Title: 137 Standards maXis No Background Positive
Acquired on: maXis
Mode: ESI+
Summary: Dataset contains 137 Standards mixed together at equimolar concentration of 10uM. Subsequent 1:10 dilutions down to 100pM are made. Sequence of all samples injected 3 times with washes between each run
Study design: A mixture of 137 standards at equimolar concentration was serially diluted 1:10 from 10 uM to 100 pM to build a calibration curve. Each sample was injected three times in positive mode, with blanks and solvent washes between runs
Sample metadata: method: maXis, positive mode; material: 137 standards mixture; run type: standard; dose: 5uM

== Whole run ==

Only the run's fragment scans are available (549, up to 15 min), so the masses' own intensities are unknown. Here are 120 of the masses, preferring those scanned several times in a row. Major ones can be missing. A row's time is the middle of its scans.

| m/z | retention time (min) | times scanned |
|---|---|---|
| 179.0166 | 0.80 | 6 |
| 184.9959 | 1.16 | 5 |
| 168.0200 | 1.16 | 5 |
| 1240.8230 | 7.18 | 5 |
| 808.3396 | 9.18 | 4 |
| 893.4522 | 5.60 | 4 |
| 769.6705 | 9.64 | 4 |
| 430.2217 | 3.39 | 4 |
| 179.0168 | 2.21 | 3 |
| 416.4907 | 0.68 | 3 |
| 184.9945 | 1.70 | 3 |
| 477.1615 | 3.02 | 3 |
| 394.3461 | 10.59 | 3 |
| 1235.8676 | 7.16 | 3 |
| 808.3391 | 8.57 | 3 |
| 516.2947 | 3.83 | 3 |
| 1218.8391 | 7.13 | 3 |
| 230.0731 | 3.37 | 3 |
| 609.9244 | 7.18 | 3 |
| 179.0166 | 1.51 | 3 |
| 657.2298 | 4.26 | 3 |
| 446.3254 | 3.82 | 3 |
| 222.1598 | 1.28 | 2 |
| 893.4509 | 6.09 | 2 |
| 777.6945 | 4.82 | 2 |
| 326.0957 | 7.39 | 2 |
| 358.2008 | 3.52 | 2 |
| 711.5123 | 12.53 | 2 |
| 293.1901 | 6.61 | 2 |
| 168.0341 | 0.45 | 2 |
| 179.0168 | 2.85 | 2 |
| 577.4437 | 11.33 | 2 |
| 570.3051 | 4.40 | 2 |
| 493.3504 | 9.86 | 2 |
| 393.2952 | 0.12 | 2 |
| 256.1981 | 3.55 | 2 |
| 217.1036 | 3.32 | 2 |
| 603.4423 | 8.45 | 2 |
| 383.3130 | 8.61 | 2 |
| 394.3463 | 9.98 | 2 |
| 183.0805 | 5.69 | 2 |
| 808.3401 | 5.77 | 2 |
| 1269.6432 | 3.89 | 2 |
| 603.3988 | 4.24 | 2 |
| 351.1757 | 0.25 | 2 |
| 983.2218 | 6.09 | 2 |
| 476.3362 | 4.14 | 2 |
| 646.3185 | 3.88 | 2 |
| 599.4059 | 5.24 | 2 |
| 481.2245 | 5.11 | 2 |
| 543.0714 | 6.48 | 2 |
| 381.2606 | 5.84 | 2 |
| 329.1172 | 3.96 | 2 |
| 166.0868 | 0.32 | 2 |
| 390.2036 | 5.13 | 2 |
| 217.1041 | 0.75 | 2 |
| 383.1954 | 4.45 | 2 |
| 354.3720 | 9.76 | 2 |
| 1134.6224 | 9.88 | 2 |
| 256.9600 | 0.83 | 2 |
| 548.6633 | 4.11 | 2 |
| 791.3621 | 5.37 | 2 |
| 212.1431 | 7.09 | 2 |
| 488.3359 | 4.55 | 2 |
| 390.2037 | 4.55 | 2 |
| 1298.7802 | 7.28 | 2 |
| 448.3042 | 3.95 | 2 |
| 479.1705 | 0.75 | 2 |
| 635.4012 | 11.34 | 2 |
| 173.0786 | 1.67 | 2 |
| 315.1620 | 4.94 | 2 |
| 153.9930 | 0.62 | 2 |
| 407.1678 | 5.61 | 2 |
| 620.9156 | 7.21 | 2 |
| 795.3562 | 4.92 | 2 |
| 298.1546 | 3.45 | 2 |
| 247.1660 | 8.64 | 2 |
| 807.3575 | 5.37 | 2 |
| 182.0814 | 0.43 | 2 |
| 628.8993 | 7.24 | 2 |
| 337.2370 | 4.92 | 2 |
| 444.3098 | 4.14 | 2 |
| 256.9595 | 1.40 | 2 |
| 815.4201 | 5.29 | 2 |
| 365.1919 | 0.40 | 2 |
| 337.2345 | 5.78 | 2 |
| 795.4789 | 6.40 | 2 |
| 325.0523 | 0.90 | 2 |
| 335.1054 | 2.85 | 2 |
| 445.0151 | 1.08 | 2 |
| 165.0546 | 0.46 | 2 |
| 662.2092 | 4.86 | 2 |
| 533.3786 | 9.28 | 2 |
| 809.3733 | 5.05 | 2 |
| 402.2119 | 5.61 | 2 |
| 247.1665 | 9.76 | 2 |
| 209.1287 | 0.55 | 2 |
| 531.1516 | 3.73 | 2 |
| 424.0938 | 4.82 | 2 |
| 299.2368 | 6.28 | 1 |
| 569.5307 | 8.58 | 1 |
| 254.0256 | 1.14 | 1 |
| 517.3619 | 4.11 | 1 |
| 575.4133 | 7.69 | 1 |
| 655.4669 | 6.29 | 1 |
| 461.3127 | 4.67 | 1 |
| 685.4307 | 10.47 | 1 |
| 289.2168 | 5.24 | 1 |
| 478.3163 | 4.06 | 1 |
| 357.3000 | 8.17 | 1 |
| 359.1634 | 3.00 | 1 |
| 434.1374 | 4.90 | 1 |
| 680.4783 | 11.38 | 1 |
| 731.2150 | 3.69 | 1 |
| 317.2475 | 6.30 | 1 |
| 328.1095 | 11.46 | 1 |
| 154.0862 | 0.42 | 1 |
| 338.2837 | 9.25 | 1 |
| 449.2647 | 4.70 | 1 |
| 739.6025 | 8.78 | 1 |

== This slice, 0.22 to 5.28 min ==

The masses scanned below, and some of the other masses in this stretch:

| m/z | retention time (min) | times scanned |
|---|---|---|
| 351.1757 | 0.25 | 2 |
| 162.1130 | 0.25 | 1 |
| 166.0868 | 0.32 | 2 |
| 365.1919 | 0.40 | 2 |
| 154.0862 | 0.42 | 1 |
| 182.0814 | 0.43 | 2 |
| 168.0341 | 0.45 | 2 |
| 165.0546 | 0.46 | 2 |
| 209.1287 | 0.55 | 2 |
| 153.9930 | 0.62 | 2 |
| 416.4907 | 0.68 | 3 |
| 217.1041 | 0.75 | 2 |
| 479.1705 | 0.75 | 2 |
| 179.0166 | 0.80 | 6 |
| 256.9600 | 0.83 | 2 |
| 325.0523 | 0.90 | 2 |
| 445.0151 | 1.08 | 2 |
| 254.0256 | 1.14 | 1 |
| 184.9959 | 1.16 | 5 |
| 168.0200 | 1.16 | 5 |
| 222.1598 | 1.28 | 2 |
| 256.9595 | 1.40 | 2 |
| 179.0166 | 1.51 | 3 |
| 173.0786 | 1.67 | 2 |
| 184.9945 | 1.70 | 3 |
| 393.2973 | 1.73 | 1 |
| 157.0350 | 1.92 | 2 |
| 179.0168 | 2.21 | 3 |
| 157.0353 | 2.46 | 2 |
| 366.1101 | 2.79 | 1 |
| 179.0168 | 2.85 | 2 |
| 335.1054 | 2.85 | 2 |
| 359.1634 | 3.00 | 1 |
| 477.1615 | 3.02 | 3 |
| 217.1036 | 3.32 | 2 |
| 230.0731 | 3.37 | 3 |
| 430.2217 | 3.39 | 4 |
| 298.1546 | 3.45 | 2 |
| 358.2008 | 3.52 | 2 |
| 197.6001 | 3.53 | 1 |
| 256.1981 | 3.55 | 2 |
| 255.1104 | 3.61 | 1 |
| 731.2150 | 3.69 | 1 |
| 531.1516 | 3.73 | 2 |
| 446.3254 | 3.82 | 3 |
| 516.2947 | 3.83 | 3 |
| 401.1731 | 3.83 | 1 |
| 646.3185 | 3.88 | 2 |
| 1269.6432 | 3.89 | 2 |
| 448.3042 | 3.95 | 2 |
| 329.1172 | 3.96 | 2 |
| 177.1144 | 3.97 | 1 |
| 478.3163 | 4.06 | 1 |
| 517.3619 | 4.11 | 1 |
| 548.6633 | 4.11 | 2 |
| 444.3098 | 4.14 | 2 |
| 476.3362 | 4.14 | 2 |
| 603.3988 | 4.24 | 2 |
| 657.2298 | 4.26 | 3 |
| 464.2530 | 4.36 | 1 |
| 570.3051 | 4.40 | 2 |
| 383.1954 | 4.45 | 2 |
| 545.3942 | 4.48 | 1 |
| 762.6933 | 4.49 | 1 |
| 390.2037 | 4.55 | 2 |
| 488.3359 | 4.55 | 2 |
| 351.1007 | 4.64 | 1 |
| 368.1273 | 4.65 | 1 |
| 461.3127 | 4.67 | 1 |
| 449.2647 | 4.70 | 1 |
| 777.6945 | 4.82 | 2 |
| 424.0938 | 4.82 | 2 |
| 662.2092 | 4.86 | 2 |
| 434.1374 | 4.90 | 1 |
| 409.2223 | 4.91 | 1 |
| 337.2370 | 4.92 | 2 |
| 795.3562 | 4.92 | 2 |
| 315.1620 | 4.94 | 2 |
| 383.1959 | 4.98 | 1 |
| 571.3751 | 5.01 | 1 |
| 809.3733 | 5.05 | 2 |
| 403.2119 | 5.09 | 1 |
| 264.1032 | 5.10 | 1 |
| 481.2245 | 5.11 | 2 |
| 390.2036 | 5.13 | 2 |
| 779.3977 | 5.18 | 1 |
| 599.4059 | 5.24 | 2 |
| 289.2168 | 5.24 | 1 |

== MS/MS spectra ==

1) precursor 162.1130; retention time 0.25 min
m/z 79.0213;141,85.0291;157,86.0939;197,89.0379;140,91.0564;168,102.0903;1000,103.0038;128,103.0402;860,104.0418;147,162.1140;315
The ion is C7H16NO3+.

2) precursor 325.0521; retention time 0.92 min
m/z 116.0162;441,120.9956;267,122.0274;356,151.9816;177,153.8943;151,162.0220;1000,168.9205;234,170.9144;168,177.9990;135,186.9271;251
[M+H]+ of C10H16N2O6S2, probably N,N'-Diacetyl-L-cystine, CC(=O)NC(CSSCC(NC(C)=O)C(=O)O)C(=O)O. Confidence 0.79. Class: Carboxylic acids and derivatives.
Structure candidates for C10H16N2O6S2 [M+H]+, most likely first: N,N'-Diacetyl-L-cystine, CC(=O)NC(CSSCC(NC(C)=O)C(=O)O)C(=O)O: 0.79; not listed: 0.21
Peak assignments: 116.0162 C4H6NOS+; 120.9956 C3H5O3S+; 122.0274 C3H8NO2S+; 162.0220 C5H8NO3S+; 177.9990 C5H8NO2S2+

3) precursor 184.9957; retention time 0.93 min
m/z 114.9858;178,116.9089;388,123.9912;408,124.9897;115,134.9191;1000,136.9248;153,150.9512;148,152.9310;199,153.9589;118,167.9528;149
Likely inorganic or metal-containing ion. Confidence 0.80.

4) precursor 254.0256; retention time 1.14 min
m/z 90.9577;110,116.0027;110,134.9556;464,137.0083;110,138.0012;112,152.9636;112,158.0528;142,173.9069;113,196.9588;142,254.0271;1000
Best ion formula, uncertain: C9H9ClN5S+. Much of the strong signal is not assigned to this ion.

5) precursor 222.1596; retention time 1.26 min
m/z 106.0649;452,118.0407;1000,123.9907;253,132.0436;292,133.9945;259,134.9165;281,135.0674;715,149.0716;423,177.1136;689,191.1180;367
[M+H]+ of C12H19N3O; best candidate, uncertain: Procarbazine, CNNCc1ccc(C(=O)NC(C)C)cc1.

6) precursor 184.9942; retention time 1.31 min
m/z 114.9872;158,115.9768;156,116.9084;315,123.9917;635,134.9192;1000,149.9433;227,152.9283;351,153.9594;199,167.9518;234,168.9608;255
Likely inorganic or metal-containing ion. Confidence 0.80.

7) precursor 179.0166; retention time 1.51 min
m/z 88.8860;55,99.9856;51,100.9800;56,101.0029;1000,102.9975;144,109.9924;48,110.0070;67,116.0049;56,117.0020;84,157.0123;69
Best ion formula, uncertain: C4H12NaO2S2+. Another ion of the same compound would help confirm this. Confidence 0.74.
Peak assignments: 101.0029 C2H6NaOS+ (C2H6OS lost)

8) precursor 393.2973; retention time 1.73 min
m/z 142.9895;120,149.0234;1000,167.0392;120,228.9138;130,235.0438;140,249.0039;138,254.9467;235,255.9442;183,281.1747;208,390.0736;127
Best ion formula, uncertain: C22H42NaO4+. The call may need more than this one scan. Much of the strong signal is not assigned to this ion.

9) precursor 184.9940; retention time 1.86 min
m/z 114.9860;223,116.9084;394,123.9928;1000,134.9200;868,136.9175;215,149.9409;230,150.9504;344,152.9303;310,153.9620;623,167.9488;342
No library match. No confident formula.

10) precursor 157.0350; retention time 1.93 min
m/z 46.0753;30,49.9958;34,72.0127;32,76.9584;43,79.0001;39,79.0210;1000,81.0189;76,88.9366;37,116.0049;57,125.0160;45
The ion is C4H13O2S2+. This scan alone may not settle the call. Confidence 0.97.
Peak assignments: 79.0210 C2H7OS+ (C2H6OS lost)

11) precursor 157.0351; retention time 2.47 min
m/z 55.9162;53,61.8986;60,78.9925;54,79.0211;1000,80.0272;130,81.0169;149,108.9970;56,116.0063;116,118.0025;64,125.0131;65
The ion is C4H13O2S2+. This scan alone may not settle the call. Confidence 0.93.
Peak assignments: 79.0211 C2H7OS+ (C2H6OS lost)

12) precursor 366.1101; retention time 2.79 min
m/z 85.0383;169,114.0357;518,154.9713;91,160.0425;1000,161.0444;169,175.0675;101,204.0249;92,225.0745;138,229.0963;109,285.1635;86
Best ion formula, uncertain: C16H20N3O5S+. Confidence 0.66.
Peak assignments: 160.0425 C6H10NO2S+; 225.0745 C11H13O5+; 229.0963 C13H13N2O2+

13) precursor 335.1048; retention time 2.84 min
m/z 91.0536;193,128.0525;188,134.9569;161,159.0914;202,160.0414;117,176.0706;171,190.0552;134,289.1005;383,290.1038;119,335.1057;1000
Likely Penicillin G, CC1(C)SC2C(NC(=O)Cc3ccccc3)C(=O)N2C1C(=O)O or a close isomer (C16H18N2O4S, [M+H]+). Confidence 0.73.
Structure candidates for C16H18N2O4S [M+H]+, most likely first: Penicillin G, CC1(C)SC2C(NC(=O)Cc3ccccc3)C(=O)N2C1C(=O)O: 0.36; benzylpenillic acid, CC1(C)SC2C(C(=O)O)N=C(Cc3ccccc3)N2C1C(=O)O: 0.28; CC1(C(=O)O)CSC2C(NC(=O)Cc3ccccc3)C(=O)N2C1: 0.05; not listed: 0.31
Peak assignments: 91.0536 C7H7+; 128.0525 C6H10NS+; 159.0914 C10H11N2+; 160.0414 C6H10NO2S+; 176.0706 C10H10NO2+; 190.0552 C10H10N2S+•; 289.1005 C15H17N2O2S+ (CH2O2 lost); 335.1057 C16H19N2O4S+ (precursor)

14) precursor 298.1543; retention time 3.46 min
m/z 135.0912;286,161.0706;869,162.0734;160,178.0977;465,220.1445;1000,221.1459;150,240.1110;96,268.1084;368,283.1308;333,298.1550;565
Likely formula C17H19N3O2 ([M+H]+, ion C17H20N3O2+). Confidence 0.80.
Structure candidates for C17H19N3O2 [M+H]+, most likely first: COc1ccc2nc(Cc3ncc(C)c(OC)c3C)[nH]c2c1: 0.44; C=C1C(C)=C(OC)C(C)=CN1c1nc2ccc(OC)cc2[nH]1: 0.12; not listed: 0.44
Peak assignments: 135.0912 C8H11N2+; 161.0706 C9H9N2O+; 178.0977 C9H12N3O+; 268.1084 C15H14N3O2+ (C2H6 lost); 283.1308 C16H17N3O2+•; 298.1550 C17H20N3O2+ (precursor)

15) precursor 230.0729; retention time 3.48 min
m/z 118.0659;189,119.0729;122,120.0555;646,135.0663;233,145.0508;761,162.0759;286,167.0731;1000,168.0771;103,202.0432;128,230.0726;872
The ion is C14H13ClN+. This scan alone may not settle the call.

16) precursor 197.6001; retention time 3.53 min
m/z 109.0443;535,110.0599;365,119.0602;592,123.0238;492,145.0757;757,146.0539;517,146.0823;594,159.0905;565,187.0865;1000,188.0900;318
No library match. No confident formula.

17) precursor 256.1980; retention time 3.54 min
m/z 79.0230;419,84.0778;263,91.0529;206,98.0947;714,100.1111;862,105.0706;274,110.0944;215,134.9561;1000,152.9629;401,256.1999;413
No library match. No confident formula. Low-mass fragments fit 100.1111 C6H14N+.

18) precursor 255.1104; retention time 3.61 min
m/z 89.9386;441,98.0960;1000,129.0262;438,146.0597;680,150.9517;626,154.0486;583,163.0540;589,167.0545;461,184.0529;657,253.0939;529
The ion is C13H16N2NaO2+. Another ion of the same compound would help confirm this. Much of the strong signal is not assigned to this ion.

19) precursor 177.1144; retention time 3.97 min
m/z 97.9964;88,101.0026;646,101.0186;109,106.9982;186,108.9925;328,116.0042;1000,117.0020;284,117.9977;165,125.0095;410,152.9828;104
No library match. No confident formula.

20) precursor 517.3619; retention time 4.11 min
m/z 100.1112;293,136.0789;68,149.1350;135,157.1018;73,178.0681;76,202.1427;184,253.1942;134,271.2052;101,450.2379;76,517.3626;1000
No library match. No confident formula. Low-mass fragments fit 157.1018 C12H13+, 100.1112 C6H14N+.

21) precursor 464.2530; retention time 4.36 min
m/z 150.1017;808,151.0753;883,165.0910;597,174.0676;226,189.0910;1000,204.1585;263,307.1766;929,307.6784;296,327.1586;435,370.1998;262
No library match. Tentative formulas, best first: C27H34N3O4+, score 0.28. Low-mass fragments fit 150.1017 C8H12N3+.

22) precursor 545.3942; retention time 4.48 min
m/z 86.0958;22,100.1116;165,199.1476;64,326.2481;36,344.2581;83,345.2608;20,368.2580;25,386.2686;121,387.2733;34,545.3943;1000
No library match. Tentative formulas, best first: C32H53N2O5+, score 0.35. Low-mass fragments fit 100.1116 C6H14N+, 86.0958 C5H12N+.

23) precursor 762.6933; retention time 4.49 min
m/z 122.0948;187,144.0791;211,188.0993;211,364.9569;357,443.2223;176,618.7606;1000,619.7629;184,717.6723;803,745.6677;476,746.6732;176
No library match. No confident formula. Losses from the precursor: NH3 to 745.6677, CH3NO to 717.6723.

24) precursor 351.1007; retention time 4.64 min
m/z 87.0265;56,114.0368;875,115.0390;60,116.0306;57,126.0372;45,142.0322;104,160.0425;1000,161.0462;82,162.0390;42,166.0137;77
[M+H]+ of C16H18N2O5S. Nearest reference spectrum penicillin v, CC1(C)SC2C(NC(=O)COc3ccccc3)C(=O)N2C1C(=O)O; the fit is partial, so an isomer is as likely.
Peak assignments: 87.0265 C4H7S+; 114.0368 C5H8NS+; 126.0372 C6H8NS+; 142.0322 C6H8NOS+; 160.0425 C6H10NO2S+

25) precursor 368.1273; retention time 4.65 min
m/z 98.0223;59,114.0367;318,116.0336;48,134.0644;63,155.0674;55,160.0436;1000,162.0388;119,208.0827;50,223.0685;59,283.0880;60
Appears at about the same time as scan 24, and the two masses fit one molecule, C16H18N2O5S, as [M+H]+ there and [M+NH4]+ here. That would make the ion C16H22N3O5S+.

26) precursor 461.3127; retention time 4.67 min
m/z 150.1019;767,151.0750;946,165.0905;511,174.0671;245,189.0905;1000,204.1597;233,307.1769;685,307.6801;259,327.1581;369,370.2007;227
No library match. No confident formula. Low-mass fragments fit 150.1019 C8H12N3+.

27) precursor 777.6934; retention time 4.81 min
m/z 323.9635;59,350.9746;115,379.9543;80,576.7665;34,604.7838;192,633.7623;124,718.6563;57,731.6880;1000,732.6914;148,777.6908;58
The ion is C47H94NaO6+. Confidence 0.92. Class: Carboxylic acids and derivatives.
Peak assignments: 731.6880 C46H92NaO4+ (CH2O2 lost); 777.6908 C47H94NaO6+ (precursor)

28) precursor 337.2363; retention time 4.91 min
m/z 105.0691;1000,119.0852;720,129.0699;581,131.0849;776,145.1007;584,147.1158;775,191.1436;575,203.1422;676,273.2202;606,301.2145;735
The ion is C20H33O4+. Confidence 1.00.
Peak assignments: 105.0691 C8H9+; 119.0852 C9H11+; 129.0699 C10H9+; 131.0849 C10H11+; 145.1007 C11H13+; 147.1158 C11H15+; 191.1436 C13H19O+; 203.1422 C14H19O+; 273.2202 C19H29O+ (CH2O2 + H2O lost); 301.2145 C20H29O2+ (2 H2O lost)

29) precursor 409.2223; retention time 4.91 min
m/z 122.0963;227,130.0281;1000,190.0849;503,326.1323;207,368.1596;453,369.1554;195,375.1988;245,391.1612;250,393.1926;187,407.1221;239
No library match. No confident formula. Low-mass fragments fit 122.0963 C8H12N+.

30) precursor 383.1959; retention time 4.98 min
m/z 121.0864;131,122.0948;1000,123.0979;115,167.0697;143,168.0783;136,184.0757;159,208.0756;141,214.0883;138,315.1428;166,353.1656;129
Likely formula C22H26N2O4 ([M+H]+, ion C22H27N2O4+).

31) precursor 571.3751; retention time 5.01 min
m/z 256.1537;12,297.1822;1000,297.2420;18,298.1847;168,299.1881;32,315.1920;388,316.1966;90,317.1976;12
The ion is C36H52NaO4+. Confidence 0.94.
Peak assignments: 297.1822 C18H26NaO2+; 315.1920 C18H28NaO3+

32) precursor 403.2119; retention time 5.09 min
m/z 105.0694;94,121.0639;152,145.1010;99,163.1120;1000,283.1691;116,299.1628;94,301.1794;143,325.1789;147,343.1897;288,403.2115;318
The ion is C23H31O6+. Confidence 1.00.
Peak assignments: 105.0694 C8H9+; 121.0639 C8H9O+; 145.1010 C11H13+; 163.1120 C11H15O+; 283.1691 C19H23O2+; 299.1628 C19H23O3+; 301.1794 C19H25O3+; 325.1789 C21H25O3+ (C2H6O3 lost); 343.1897 C21H27O4+ (C2H4O2 lost); 403.2115 C23H31O6+ (precursor)

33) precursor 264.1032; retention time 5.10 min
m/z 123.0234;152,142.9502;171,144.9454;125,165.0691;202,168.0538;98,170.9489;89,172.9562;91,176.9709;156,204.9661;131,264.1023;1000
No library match. No confident formula.

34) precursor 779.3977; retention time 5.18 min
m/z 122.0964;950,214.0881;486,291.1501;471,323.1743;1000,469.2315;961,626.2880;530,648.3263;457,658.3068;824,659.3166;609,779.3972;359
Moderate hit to Vinorelbine, CCC1=CC2CN(C1)Cc1c([nH]c3ccccc13)C(C(=O)OC)(c1cc3c(cc1OC)N(C)C1C(O)(C(=O)OC)C(OC(C)=O)C4(CC)C=CCN5CCC31C54)C2; C45H54N4O8 as [M+H]+. The formula is firmer than the structure.
Peak assignments: 122.0964 C8H12N+; 291.1501 C19H19N2O+; 323.1743 C20H23N2O2+; 626.2880 C36H40N3O7+; 648.3263 C36H46N3O8+; 658.3068 C41H42N2O6+•; 779.3972 C45H55N4O8+ (precursor)

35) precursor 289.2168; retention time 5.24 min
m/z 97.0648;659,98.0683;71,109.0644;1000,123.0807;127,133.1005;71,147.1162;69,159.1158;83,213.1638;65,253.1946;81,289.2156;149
Testosterone, C19H28O2, [M+H]+, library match (level 2). SMILES CC12CCC(=O)C=C1CCC1C2CCC2(C)C(O)CCC12 A positional isomer or stereoisomer could give the same spectrum.
Peak assignments: 97.0648 C6H9O+; 109.0644 C7H9O+; 123.0807 C8H11O+; 133.1005 C10H13+; 147.1162 C11H15+; 159.1158 C12H15+; 213.1638 C16H21+ (C3H8O2 lost); 253.1946 C19H25+ (2 H2O lost); 289.2156 C19H29O2+ (precursor)

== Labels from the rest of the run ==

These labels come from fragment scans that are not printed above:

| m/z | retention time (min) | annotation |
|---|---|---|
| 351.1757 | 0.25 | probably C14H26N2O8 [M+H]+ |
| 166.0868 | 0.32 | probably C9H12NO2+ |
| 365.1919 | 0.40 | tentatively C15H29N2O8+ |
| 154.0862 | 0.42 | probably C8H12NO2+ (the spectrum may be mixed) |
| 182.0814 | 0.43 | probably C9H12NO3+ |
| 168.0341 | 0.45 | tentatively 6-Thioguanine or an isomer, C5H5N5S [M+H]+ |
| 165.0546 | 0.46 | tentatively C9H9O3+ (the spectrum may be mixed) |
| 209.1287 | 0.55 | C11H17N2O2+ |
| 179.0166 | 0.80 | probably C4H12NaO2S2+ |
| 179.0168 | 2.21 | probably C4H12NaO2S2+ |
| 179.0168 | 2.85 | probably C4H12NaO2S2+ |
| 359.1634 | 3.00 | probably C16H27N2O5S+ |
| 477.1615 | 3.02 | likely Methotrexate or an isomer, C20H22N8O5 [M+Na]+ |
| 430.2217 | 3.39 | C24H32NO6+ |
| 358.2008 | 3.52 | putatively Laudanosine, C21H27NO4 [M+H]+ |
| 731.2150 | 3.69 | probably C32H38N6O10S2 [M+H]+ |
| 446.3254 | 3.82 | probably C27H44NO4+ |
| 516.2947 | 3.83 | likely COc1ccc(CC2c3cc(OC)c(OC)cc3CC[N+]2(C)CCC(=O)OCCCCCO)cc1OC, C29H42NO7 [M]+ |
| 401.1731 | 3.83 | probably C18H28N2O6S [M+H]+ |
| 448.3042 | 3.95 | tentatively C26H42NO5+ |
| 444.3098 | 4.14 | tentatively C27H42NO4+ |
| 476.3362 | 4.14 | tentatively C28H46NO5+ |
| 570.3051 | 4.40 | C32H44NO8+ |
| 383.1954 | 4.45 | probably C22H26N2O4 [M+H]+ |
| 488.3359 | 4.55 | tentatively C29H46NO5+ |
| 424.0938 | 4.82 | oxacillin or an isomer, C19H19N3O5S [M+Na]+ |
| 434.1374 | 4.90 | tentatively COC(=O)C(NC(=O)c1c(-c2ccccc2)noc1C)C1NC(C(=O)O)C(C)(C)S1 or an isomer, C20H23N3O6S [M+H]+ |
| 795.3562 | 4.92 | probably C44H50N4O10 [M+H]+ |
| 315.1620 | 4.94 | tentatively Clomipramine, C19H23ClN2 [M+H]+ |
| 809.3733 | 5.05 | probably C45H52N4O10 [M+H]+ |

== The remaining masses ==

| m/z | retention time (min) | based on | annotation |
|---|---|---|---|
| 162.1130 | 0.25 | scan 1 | probably C7H16NO3+ |
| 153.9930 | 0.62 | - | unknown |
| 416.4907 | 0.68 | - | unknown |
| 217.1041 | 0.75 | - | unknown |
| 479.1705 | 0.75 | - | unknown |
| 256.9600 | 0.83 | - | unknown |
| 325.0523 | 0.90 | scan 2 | likely N,N'-Diacetyl-L-cystine, C10H16N2O6S2 [M+H]+ |
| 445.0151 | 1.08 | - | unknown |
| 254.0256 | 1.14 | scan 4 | tentatively C9H9ClN5S+ (the spectrum may be mixed) |
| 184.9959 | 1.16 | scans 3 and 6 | probably an inorganic or metal-containing ion |
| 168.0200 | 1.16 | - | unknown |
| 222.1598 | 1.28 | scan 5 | tentatively Procarbazine, C12H19N3O [M+H]+ |
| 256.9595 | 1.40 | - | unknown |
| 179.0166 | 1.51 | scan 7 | tentatively C4H12NaO2S2+ |
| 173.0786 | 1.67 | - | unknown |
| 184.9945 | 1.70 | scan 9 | unknown |
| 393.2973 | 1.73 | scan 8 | tentatively C22H42NaO4+ (the spectrum may be mixed) |
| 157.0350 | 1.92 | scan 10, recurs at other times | probably C4H13O2S2+ (perhaps background, or a peak's tail) |
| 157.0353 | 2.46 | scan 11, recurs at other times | probably C4H13O2S2+ (perhaps background, or a peak's tail) |
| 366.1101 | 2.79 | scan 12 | tentatively C16H20N3O5S+ |
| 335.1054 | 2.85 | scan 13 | likely Penicillin G or an isomer, C16H18N2O4S [M+H]+ |
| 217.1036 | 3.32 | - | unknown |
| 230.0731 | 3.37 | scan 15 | probably C14H13ClN+ |
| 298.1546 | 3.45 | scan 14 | probably C17H19N3O2 [M+H]+ |
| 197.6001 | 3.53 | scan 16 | unknown |
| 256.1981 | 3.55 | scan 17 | unknown |
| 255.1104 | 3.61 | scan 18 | probably C13H16N2NaO2+ (the spectrum may be mixed) |
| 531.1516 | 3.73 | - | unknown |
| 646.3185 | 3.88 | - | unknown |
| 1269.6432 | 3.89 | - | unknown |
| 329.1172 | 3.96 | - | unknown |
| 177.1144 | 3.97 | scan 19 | unknown |
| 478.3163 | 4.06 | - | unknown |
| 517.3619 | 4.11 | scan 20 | unknown |
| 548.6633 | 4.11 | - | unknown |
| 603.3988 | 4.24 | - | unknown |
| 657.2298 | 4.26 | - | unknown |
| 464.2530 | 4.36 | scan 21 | unknown |
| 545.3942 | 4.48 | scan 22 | unknown |
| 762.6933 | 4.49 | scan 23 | unknown |
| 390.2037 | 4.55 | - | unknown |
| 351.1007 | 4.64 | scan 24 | tentatively penicillin v or an isomer, C16H18N2O5S [M+H]+ |
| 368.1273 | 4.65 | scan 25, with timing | probably [M+NH4]+ of the molecule that gives 351.1007 (tentatively penicillin v or an isomer) |
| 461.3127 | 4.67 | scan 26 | unknown |
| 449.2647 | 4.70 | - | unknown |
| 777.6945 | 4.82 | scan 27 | C47H94NaO6+ |
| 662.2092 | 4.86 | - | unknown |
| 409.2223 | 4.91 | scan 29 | unknown |
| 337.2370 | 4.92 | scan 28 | C20H33O4+ |
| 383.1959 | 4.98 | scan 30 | probably C22H26N2O4 [M+H]+ |
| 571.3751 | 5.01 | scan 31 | C36H52NaO4+ |
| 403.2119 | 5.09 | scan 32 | C23H31O6+ |
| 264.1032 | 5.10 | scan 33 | unknown |
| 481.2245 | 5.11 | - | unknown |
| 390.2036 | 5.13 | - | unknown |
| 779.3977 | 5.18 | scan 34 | tentatively Vinorelbine or an isomer, C45H54N4O8 [M+H]+ |
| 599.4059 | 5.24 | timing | probably [2M+Na]+ of the molecule that gives 289.2168 (putatively Testosterone) |
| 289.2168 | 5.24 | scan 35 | putatively Testosterone, C19H28O2 [M+H]+ |

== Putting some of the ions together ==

- At 4.64 min, 2 masses probably come from one molecule, tentatively penicillin v or an isomer (C16H18N2O5S): 351.1007 [M+H]+ and 368.1273 [M+NH4]+.
- At 5.24 min, 2 masses probably come from one molecule, putatively Testosterone (C19H28O2): 289.2168 [M+H]+ and 599.4059 [2M+Na]+.